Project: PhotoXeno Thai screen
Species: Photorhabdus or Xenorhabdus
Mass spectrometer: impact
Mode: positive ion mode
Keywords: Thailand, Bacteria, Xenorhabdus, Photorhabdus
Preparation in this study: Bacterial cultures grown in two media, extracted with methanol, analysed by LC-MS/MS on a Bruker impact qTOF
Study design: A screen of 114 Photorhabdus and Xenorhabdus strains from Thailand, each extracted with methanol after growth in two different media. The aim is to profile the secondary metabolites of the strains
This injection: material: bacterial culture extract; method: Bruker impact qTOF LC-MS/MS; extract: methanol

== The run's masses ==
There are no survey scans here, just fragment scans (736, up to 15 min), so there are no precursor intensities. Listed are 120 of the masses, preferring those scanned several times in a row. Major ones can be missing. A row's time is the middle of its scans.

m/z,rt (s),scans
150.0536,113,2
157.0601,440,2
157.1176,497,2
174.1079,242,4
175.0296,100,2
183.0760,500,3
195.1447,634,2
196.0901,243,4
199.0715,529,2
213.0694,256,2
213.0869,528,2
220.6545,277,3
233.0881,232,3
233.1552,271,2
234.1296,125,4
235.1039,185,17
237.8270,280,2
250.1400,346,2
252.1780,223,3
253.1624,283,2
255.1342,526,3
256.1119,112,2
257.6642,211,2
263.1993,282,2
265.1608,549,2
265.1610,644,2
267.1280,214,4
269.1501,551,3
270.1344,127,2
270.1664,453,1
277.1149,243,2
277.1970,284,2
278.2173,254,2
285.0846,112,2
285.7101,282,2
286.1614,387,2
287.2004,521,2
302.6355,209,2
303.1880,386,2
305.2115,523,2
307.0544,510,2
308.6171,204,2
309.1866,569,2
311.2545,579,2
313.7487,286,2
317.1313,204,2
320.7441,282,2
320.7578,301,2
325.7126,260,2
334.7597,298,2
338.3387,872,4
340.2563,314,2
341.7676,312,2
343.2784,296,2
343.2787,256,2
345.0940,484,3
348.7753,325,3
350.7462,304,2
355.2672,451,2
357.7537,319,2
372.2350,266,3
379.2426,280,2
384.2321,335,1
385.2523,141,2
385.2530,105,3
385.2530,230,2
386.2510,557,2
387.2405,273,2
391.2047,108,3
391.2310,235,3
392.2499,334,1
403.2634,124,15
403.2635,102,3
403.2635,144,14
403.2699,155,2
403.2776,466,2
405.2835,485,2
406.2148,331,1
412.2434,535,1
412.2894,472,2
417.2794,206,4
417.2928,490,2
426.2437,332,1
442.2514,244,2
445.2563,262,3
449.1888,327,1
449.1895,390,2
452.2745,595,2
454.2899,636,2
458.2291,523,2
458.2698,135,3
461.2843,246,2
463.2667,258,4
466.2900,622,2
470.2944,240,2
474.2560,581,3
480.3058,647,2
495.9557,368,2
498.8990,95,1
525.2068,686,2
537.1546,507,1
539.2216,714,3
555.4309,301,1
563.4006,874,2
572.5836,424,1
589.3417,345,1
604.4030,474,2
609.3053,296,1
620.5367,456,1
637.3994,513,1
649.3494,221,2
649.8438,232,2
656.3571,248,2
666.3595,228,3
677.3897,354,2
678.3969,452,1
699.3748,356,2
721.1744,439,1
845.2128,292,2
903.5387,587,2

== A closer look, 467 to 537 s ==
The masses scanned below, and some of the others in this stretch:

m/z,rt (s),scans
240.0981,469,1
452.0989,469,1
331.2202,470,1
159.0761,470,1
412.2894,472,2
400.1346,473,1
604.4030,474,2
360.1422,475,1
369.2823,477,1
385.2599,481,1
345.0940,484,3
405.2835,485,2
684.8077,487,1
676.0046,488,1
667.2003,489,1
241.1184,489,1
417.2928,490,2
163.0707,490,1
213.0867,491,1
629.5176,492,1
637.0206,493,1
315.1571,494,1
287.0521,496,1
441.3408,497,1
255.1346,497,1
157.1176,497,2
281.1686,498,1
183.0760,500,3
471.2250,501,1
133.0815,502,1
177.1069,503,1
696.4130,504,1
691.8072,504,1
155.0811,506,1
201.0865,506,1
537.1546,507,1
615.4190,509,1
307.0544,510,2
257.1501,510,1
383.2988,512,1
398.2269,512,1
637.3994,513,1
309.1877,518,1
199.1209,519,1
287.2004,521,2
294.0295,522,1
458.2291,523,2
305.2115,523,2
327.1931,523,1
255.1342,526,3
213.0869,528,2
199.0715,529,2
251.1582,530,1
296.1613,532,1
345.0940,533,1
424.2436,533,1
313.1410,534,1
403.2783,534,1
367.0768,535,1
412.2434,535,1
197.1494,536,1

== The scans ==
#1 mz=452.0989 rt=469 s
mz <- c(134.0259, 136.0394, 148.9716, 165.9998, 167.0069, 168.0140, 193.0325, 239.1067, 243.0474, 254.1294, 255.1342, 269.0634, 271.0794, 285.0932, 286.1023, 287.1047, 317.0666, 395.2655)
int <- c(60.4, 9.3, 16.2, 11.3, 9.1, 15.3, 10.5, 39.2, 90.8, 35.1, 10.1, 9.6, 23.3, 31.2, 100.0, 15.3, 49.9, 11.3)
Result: Candidate ion formulas, none certain: C20H24NO7P2+ 0.19. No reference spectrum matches.

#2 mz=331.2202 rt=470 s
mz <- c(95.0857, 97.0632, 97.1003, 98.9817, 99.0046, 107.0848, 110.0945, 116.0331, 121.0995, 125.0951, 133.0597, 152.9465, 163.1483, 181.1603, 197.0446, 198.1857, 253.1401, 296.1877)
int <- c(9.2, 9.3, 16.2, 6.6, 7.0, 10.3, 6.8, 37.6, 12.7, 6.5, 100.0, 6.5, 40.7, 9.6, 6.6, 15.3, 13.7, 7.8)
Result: Ion C16H31N2O5+, likely [M+H]+ of C16H30N2O5; structure open.
Peak assignments: m/z 95.0857 C7H11+ | m/z 97.0632 C6H9O+ | m/z 97.1003 C7H13+ | m/z 107.0848 C8H11+ | m/z 110.0945 C7H12N+ | m/z 116.0331 C4H6NO3+ | m/z 121.0995 C9H13+ | m/z 125.0951 C8H13O+ | m/z 133.0597 C4H9N2O3+ (C12H22O2 lost) | m/z 163.1483 C12H19+ (C4H12N2O5 lost) | m/z 198.1857 C12H24NO+ (C4H7NO4 lost) | m/z 253.1401 C14H21O4+

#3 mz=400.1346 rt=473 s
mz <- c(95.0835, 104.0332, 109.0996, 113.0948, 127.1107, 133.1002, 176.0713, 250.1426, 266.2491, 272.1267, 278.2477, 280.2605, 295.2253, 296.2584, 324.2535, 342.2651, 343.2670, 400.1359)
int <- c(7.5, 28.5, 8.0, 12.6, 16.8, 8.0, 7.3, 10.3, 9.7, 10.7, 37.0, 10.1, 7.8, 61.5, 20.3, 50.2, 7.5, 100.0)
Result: Small ions: 104.0332 C3H6NO3+. Formula: undetermined. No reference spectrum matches.

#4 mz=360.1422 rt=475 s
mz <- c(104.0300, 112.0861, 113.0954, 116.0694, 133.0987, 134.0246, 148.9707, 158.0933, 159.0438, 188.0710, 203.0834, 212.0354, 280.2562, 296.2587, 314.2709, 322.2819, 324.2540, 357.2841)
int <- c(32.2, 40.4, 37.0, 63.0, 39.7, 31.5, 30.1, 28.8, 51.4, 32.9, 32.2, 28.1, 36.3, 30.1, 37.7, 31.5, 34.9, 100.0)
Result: Small ions: 116.0694 C5H10NO2+. Formula: undetermined. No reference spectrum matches.

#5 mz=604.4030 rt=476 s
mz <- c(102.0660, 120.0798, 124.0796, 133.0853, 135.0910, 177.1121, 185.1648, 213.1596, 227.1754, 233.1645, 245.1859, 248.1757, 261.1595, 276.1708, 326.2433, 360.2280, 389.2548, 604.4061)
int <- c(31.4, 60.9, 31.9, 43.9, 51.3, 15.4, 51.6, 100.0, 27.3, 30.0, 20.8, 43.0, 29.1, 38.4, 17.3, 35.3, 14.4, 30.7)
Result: Ion C32H54N5O6+, likely [M+H]+ of C32H53N5O6; structure open.
Peak assignments: m/z 102.0660 C3H8N3O+ | m/z 120.0798 C8H10N+ | m/z 135.0910 C8H11N2+ | m/z 185.1648 C10H21N2O+ | m/z 213.1596 C11H21N2O2+ | m/z 233.1645 C14H21N2O+ | m/z 248.1757 C14H22N3O+ | m/z 360.2280 C20H30N3O3+ | m/z 389.2548 C21H33N4O3+ | m/z 604.4061 C32H54N5O6+ (precursor)

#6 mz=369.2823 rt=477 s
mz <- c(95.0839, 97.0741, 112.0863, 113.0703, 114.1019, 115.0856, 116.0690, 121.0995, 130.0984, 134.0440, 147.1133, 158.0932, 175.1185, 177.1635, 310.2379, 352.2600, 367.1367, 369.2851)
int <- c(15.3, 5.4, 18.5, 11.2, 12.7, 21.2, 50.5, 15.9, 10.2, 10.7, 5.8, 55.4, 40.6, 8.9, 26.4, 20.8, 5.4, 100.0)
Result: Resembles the [M+H]+ spectrum of FA 12:1 amide of arginine (m/z 355.2704); the precursor differs by +CH2. Ion C19H37N4O3+, neutral C19H36N4O3. Likely change: one more CH2 (methylated form or homolog). The scaffold is a hypothesis.
Peak assignments: m/z 95.0839 C7H11+ | m/z 97.0741 C5H9N2+ | m/z 112.0863 C5H10N3+ | m/z 113.0703 C5H9N2O+ | m/z 114.1019 C5H12N3+ | m/z 115.0856 C5H11N2O+ | m/z 116.0690 C5H10NO2+ | m/z 121.0995 C9H13+ | m/z 175.1185 C6H15N4O2+ (C13H22O lost) | m/z 177.1635 C13H21+ (C6H16N4O3 lost) | m/z 310.2379 C18H32NO3+ (CH5N3 lost) | m/z 352.2600 C19H34N3O3+ (NH3 lost) | m/z 369.2851 C19H37N4O3+ (precursor)

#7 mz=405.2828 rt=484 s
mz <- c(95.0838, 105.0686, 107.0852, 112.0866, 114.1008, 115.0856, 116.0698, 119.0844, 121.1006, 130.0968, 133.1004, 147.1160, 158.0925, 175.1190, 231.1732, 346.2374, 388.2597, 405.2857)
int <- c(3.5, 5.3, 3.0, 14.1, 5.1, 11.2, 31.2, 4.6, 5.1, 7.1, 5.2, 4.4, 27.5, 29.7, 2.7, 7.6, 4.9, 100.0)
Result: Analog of FA 22:4 amide of arginine; mass difference -84.0939, -C6H12. Ion C22H37N4O3+, neutral C22H36N4O3. Suggests C6H12 fewer (shorter chain). The link is tentative.
Peak assignments: m/z 95.0838 C7H11+ | m/z 105.0686 C8H9+ | m/z 107.0852 C8H11+ | m/z 112.0866 C5H10N3+ | m/z 114.1008 C5H12N3+ | m/z 115.0856 C5H11N2O+ | m/z 116.0698 C5H10NO2+ | m/z 119.0844 C9H11+ | m/z 121.1006 C9H13+ | m/z 130.0968 C5H12N3O+ | m/z 133.1004 C10H13+ | m/z 147.1160 C11H15+ | m/z 158.0925 C6H12N3O2+ | m/z 175.1190 C6H15N4O2+ | m/z 231.1732 C16H23O+ (C6H14N4O2 lost) | m/z 346.2374 C21H32NO3+ (CH5N3 lost) | m/z 388.2597 C22H34N3O3+ (NH3 lost) | m/z 405.2857 C22H37N4O3+ (precursor)

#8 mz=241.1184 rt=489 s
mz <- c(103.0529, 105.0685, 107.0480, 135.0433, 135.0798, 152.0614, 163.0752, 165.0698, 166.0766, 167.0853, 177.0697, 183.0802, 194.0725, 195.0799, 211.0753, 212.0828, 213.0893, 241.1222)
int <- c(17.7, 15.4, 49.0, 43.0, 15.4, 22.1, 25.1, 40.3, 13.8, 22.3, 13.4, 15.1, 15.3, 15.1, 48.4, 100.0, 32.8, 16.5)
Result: Ion formula probably C16H17O2+. Possibly formed in the source.
Peak assignments: m/z 103.0529 C8H7+ (C8H10O2 lost) | m/z 105.0685 C8H9+ (C8H8O2 lost) | m/z 107.0480 C7H7O+ (C9H10O lost) | m/z 135.0433 C8H7O2+ (C8H10 lost) | m/z 135.0798 C9H11O+ (C7H6O lost) | m/z 163.0752 C10H11O2+ (C6H6 lost) | m/z 165.0698 C13H9+ (C3H8O2 lost) | m/z 167.0853 C13H11+ (C3H6O2 lost) | m/z 177.0697 C14H9+ | m/z 183.0802 C13H11O+ (C3H6O lost) | m/z 195.0799 C14H11O+ (C2H6O lost) | m/z 211.0753 C14H11O2+ (C2H6 lost) | m/z 213.0893 C14H13O2+ (C2H4 lost) | m/z 241.1222 C16H17O2+ (precursor)

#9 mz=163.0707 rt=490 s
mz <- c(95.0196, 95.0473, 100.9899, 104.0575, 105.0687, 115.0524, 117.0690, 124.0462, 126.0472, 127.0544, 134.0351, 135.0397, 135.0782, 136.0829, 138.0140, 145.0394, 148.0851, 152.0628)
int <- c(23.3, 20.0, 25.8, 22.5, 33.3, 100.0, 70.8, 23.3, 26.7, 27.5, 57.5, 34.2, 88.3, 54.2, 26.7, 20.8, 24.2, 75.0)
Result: Neutral losses: C2H4 to 135.0397. Formula: undetermined. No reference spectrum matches.

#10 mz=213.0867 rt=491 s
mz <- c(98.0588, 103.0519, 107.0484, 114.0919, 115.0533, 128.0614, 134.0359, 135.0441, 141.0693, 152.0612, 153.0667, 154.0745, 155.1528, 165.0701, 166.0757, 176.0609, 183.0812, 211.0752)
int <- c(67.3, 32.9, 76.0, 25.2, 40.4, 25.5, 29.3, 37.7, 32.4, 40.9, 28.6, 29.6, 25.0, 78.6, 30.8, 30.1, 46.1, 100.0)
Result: Composition C14H13O2+; not identified further.
Peak assignments: m/z 103.0519 C8H7+ (C6H6O2 lost) | m/z 107.0484 C7H7O+ (C7H6O lost) | m/z 115.0533 C9H7+ (C5H6O2 lost) | m/z 135.0441 C8H7O2+ (C6H6 lost) | m/z 141.0693 C11H9+ (C3H4O2 lost) | m/z 165.0701 C13H9+ (CH4O2 lost) | m/z 183.0812 C13H11O+ (CH2O lost)

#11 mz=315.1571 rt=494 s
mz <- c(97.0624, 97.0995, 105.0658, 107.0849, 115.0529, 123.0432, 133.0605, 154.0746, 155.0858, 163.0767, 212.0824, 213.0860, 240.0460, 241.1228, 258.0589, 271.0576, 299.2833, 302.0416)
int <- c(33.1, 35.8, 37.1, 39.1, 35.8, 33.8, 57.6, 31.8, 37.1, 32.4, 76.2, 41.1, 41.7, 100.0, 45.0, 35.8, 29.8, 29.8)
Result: Ion formula probably C19H23O4+. Much of the strong signal is not assigned to this ion.

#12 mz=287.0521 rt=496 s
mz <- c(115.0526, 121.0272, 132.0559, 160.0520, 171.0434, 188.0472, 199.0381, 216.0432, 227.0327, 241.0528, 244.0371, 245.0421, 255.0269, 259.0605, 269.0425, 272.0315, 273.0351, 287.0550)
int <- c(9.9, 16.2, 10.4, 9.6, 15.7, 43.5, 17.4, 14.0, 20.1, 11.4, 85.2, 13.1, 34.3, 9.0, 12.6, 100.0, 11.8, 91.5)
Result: Level 4: C15H11O6+.
Peak assignments: m/z 115.0526 C9H7+ (C6H4O6 lost) | m/z 121.0272 C7H5O2+ (C8H6O4 lost) | m/z 171.0434 C11H7O2+ (C4H4O4 lost) | m/z 199.0381 C12H7O3+ (C3H4O3 lost) | m/z 227.0327 C13H7O4+ (C2H4O2 lost) | m/z 259.0605 C14H11O5+ (CO lost) | m/z 269.0425 C15H9O5+ (H2O lost) | m/z 287.0550 C15H11O6+ (precursor)

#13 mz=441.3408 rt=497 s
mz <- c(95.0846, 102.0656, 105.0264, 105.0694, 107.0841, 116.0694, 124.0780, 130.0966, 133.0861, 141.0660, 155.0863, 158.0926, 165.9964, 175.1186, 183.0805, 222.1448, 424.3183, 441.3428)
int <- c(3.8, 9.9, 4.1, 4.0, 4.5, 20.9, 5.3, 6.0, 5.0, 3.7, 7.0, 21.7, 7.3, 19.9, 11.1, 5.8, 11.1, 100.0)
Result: Neutral losses: NH3 to 424.3183. Candidate ion formulas, none certain: C23H45N4O4+ 0.76. Under C23H45N4O4+: assigned ions: 424.3183 C23H42N3O4+, 222.1448 C8H20N3O4+, 183.0805 C13H11O+, 175.1186 C6H15N4O2+, 158.0926 C6H12N3O2+, 155.0863 C12H11+, 141.0660 C6H9N2O2+, 130.0966 C5H12N3O+, 116.0694 C5H10NO2+, 107.0841 C8H11+, 105.0694 C8H9+, 102.0656 C3H8N3O+, 95.0846 C7H11+. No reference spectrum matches. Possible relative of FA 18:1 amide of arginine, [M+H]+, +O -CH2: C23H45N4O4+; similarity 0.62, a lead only.

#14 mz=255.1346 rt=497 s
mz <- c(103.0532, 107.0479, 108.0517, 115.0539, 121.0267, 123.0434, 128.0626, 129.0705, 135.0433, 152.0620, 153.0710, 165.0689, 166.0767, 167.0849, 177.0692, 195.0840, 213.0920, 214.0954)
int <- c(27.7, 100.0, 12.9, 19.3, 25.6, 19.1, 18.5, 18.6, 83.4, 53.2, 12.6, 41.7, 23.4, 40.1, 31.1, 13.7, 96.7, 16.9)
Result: Reads as calcium adduct ion (CaC14H24Na+).

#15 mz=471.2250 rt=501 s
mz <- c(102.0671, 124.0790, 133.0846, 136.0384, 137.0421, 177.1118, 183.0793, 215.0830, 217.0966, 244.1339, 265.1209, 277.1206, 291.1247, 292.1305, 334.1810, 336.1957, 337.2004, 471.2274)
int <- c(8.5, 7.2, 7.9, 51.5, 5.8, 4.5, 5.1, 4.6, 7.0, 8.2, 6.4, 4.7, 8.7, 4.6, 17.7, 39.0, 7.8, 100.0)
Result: Candidate ion formulas, none certain: C21H35N4O6S+ 0.22. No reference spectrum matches.

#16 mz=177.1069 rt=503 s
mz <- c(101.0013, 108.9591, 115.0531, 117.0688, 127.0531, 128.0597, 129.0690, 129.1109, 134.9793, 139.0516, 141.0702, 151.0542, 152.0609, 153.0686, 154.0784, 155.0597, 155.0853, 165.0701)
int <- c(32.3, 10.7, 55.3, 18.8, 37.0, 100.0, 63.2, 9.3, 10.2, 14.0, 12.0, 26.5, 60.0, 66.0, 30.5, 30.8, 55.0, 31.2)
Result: Small ions: 129.1109 C5H13N4+. Formula: undetermined. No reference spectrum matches.

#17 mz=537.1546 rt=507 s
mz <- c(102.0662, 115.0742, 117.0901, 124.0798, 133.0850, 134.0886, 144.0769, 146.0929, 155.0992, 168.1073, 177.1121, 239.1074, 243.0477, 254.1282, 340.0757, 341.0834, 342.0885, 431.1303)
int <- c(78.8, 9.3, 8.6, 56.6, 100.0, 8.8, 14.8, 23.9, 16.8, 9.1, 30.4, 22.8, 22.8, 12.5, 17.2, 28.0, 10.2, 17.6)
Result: Candidate ion formulas, none certain: C27H23F2N4O6+ 0.10. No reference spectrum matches.

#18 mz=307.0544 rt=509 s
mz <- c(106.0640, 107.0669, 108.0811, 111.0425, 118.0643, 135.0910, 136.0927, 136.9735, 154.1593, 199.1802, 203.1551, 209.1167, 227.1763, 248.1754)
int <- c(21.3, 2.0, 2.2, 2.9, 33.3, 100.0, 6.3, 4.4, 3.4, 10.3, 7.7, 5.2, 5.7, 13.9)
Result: Candidate ion formulas, none certain: C14H15N2O2S2+ 0.10. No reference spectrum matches.

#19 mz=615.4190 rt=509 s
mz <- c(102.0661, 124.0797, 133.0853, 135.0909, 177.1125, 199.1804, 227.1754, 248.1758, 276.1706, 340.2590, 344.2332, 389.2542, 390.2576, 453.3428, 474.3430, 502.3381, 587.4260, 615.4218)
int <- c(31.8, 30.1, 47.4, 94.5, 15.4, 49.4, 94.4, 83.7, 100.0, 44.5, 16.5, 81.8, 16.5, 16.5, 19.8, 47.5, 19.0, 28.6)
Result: Likely GameXPeptide F, CC(C)CC1NC(=O)C(Cc2ccc(N)cc2)NC(=O)C(CC(C)C)NC(=O)C(CC(C)C)NC(=O)C(CC(C)C)NC1=O or a close isomer (C33H54N6O5, [M+H]+). Likely class: Carboxylic acids and derivatives.
Peak assignments: m/z 102.0661 C3H8N3O+ | m/z 135.0909 C8H11N2+ | m/z 199.1804 C11H23N2O+ | m/z 248.1758 C14H22N3O+ | m/z 344.2332 C20H30N3O2+ | m/z 389.2542 C21H33N4O3+ | m/z 587.4260 C32H55N6O4+ (CO lost) | m/z 615.4218 C33H55N6O5+ (precursor)

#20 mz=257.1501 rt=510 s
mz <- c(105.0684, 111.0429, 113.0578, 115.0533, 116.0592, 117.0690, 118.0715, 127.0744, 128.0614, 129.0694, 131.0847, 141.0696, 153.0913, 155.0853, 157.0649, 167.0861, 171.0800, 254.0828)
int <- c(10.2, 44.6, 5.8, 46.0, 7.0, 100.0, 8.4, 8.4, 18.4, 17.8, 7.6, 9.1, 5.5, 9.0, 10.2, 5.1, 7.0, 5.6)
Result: Candidate ion formulas, none certain: C17H21O2+ 0.42. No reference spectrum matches.

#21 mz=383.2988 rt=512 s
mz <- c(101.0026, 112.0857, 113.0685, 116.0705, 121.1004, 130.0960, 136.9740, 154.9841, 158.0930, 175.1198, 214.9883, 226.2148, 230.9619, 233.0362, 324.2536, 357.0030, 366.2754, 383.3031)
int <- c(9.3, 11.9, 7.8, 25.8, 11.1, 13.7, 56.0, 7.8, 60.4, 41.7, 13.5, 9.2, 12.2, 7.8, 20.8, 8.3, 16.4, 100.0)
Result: Composition C20H39N4O3+; not identified further. Likely class: Carboxylic acids and derivatives.
Peak assignments: m/z 112.0857 C5H10N3+ | m/z 113.0685 C5H9N2O+ | m/z 116.0705 C5H10NO2+ | m/z 121.1004 C9H13+ | m/z 130.0960 C5H12N3O+ | m/z 226.2148 C14H28NO+ (C6H11N3O2 lost) | m/z 324.2536 C19H34NO3+ (CH5N3 lost) | m/z 366.2754 C20H36N3O3+ (NH3 lost) | m/z 383.3031 C20H39N4O3+ (precursor)

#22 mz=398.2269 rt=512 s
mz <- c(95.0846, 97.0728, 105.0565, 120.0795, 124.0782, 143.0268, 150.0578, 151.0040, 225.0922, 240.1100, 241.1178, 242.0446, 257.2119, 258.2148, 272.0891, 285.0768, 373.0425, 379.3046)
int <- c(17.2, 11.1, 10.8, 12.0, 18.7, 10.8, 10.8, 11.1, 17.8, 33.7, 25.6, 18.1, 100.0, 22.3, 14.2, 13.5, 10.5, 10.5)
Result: lysophosphatidylethanolamine; LPE 12:0; C17H36NO7P; [M+H]+.
Peak assignments: m/z 95.0846 C7H11+ | m/z 120.0795 C8H10N+ | m/z 241.1178 C9H22O5P+ (C8H15NO2 lost) | m/z 257.2119 C15H29O3+ (C2H8NO4P lost) | m/z 272.0891 C8H19NO7P+ (C9H18 lost)

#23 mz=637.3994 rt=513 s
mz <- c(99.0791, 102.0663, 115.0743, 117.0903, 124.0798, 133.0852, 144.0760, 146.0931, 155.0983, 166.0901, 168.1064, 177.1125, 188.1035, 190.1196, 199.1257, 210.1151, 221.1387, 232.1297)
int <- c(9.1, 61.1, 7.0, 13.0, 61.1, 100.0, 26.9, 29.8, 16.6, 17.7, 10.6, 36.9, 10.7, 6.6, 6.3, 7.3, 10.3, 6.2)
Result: Comes out with scan 19, and the two masses fit one molecule, C33H54N6O5, as [M+H]+ there and [M+Na]+ here. [M+Na]+ of C33H54N6O5; a weak lead is GameXPeptide F, CC(C)CC1NC(=O)C(Cc2ccc(N)cc2)NC(=O)C(CC(C)C)NC(=O)C(CC(C)C)NC(=O)C(CC(C)C)NC1=O or something close to it. Likely class: Carboxylic acids and derivatives. Another ion of the same compound would help confirm this.
Peak assignments: m/z 99.0791 C6H11O+ | m/z 102.0663 C3H8N3O+ | m/z 115.0743 C6H11O2+ | m/z 117.0903 C6H13O2+

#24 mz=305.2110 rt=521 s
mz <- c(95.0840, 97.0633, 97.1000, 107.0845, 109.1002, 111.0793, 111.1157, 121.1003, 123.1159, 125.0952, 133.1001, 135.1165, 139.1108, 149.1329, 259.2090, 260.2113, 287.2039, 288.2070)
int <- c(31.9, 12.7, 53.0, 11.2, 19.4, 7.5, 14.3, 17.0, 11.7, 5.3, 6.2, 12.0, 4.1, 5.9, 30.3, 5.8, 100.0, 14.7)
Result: Ion formula probably C19H29O3+. A better scan would help confirm this.
Peak assignments: m/z 95.0840 C7H11+ | m/z 97.0633 C6H9O+ | m/z 97.1000 C7H13+ | m/z 107.0845 C8H11+ (C11H18O3 lost) | m/z 109.1002 C8H13+ (C11H16O3 lost) | m/z 111.0793 C7H11O+ (C12H18O2 lost) | m/z 111.1157 C8H15+ (C11H14O3 lost) | m/z 121.1003 C9H13+ (C10H16O3 lost) | m/z 123.1159 C9H15+ (C10H14O3 lost) | m/z 125.0952 C8H13O+ (C11H16O2 lost) | m/z 133.1001 C10H13+ (C9H16O3 lost) | m/z 135.1165 C10H15+ (C9H14O3 lost) | m/z 139.1108 C9H15O+ (C10H14O2 lost) | m/z 149.1329 C11H17+ (C8H12O3 lost)

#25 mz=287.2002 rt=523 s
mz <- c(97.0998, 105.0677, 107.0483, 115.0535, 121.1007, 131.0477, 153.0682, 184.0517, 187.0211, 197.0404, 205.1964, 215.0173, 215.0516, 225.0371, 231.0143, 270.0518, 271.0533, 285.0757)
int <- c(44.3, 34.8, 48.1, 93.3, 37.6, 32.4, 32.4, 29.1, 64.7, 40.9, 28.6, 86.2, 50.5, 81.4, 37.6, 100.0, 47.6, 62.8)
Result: Small ions: 97.0998 C7H13+. Formula: undetermined. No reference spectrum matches.

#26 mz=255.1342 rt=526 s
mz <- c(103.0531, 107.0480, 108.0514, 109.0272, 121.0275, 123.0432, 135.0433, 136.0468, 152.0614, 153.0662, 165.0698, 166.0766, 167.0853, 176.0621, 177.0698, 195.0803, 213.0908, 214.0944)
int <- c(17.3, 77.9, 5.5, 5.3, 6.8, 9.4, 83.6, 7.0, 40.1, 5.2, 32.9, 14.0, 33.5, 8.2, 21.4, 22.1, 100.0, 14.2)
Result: Candidate ion formulas, none certain: C17H19O2+ 0.50. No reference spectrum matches.

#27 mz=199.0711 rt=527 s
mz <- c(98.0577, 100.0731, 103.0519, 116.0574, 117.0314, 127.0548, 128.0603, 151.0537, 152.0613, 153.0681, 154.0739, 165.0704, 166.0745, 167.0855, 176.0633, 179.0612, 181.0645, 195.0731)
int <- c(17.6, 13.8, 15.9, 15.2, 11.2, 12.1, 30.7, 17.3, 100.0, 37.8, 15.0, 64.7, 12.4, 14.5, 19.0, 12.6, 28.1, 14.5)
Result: Ion formula probably C13H11O2+.
Peak assignments: m/z 103.0519 C8H7+ (C5H4O2 lost) | m/z 117.0314 C8H5O+ (C5H6O lost) | m/z 127.0548 C10H7+ (C3H4O2 lost) | m/z 151.0537 C12H7+ (CH4O2 lost) | m/z 153.0681 C12H9+ (CH2O2 lost) | m/z 181.0645 C13H9O+ (H2O lost)

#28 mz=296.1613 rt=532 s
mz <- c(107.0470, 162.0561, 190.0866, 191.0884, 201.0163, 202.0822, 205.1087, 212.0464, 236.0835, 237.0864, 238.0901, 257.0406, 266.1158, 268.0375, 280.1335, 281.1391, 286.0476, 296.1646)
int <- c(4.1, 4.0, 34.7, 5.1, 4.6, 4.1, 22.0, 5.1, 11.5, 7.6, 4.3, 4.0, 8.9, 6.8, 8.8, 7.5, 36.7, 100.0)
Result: Reads as calcium adduct ion (CaC13H26N3O2+).

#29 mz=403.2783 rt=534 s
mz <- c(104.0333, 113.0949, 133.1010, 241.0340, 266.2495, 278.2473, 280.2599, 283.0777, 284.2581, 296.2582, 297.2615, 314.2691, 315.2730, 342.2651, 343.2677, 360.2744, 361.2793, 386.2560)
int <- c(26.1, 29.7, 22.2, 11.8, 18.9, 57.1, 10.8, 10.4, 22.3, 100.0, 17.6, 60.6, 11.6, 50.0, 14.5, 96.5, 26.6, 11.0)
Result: Ion C20H39N2O6+, likely [M+H]+ of C20H38N2O6; structure open.
Peak assignments: m/z 104.0333 C3H6NO3+ | m/z 113.0949 C7H13O+ | m/z 133.1010 C10H13+ | m/z 266.2495 C17H32NO+ (C3H7NO5 lost) | m/z 278.2473 C18H32NO+ (C2H7NO5 lost) | m/z 280.2599 C18H34NO+ (C2H5NO5 lost) | m/z 284.2581 C17H34NO2+ (C3H5NO4 lost) | m/z 296.2582 C18H34NO2+ (C2H5NO4 lost) | m/z 314.2691 C18H36NO3+ (C2H3NO3 lost) | m/z 342.2651 C19H36NO4+ (CH3NO2 lost) | m/z 360.2744 C19H38NO5+ (HNCO lost) | m/z 386.2560 C20H36NO6+ (NH3 lost)

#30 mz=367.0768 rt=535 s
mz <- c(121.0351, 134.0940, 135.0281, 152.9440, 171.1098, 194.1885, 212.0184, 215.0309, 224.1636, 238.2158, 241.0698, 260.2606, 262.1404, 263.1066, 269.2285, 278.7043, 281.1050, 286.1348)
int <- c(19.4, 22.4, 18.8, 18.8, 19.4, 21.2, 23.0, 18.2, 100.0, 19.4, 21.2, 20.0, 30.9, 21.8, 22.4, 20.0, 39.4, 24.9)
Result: Composition C18H16NaO7+; not identified further. Another ion of the same compound would help confirm this. Much of the strong signal is not assigned to this ion.

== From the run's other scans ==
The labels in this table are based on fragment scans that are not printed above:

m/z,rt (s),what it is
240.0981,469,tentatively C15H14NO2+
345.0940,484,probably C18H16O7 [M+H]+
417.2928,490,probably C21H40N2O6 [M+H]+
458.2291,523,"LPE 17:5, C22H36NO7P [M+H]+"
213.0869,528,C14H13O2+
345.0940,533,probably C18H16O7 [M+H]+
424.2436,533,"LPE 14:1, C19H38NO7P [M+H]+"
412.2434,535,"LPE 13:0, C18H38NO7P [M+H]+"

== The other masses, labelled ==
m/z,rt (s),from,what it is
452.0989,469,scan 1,unassigned
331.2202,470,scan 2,probably C16H30N2O5 [M+H]+
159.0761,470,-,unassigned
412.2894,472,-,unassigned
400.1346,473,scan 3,unassigned
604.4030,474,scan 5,probably C32H53N5O6 [M+H]+
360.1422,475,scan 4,unassigned
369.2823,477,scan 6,probably C19H36N4O3 [M+H]+
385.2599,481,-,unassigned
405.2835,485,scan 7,C22H37N4O3+
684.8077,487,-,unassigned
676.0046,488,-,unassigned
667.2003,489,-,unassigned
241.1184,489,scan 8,tentatively C16H17O2+
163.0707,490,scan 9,unassigned
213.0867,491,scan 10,C14H13O2+
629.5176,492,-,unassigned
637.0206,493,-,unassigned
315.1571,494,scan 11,tentatively C19H23O4+ (the spectrum may be mixed)
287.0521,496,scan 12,C15H11O6+
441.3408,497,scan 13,unassigned
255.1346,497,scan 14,probably a calcium adduct ion
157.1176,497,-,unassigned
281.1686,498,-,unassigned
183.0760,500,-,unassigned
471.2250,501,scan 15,unassigned
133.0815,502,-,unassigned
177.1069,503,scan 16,unassigned
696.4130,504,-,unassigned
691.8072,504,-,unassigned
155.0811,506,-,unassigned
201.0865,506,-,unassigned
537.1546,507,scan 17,unassigned
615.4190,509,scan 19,"likely GameXPeptide F or an isomer, C33H54N6O5 [M+H]+"
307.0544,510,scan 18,unassigned
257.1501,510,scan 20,unassigned
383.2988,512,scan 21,C20H39N4O3+
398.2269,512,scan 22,"LPE 12:0, C17H36NO7P [M+H]+"
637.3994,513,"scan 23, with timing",probably [M+Na]+ of the molecule that gives 615.4190 (likely GameXPeptide F or an isomer)
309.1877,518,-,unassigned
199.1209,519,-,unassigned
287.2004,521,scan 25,unassigned
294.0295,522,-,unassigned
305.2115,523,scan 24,tentatively C19H29O3+
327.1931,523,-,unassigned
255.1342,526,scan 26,unassigned
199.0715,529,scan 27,tentatively C13H11O2+
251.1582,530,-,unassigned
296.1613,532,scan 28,probably a calcium adduct ion
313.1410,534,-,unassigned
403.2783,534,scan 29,probably C20H38N2O6 [M+H]+
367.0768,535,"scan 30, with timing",probably [M+Na]+ of the molecule that gives 345.0940 (C18H16O7)
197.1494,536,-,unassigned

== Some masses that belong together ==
- At 509 s, 2 masses probably come from one molecule, likely GameXPeptide F or an isomer (C33H54N6O5): 615.4190 [M+H]+ and 637.3994 [M+Na]+.
- At 533 s, 2 masses probably come from one molecule, C18H16O7: 345.0940 [M+H]+ and 367.0768 [M+Na]+.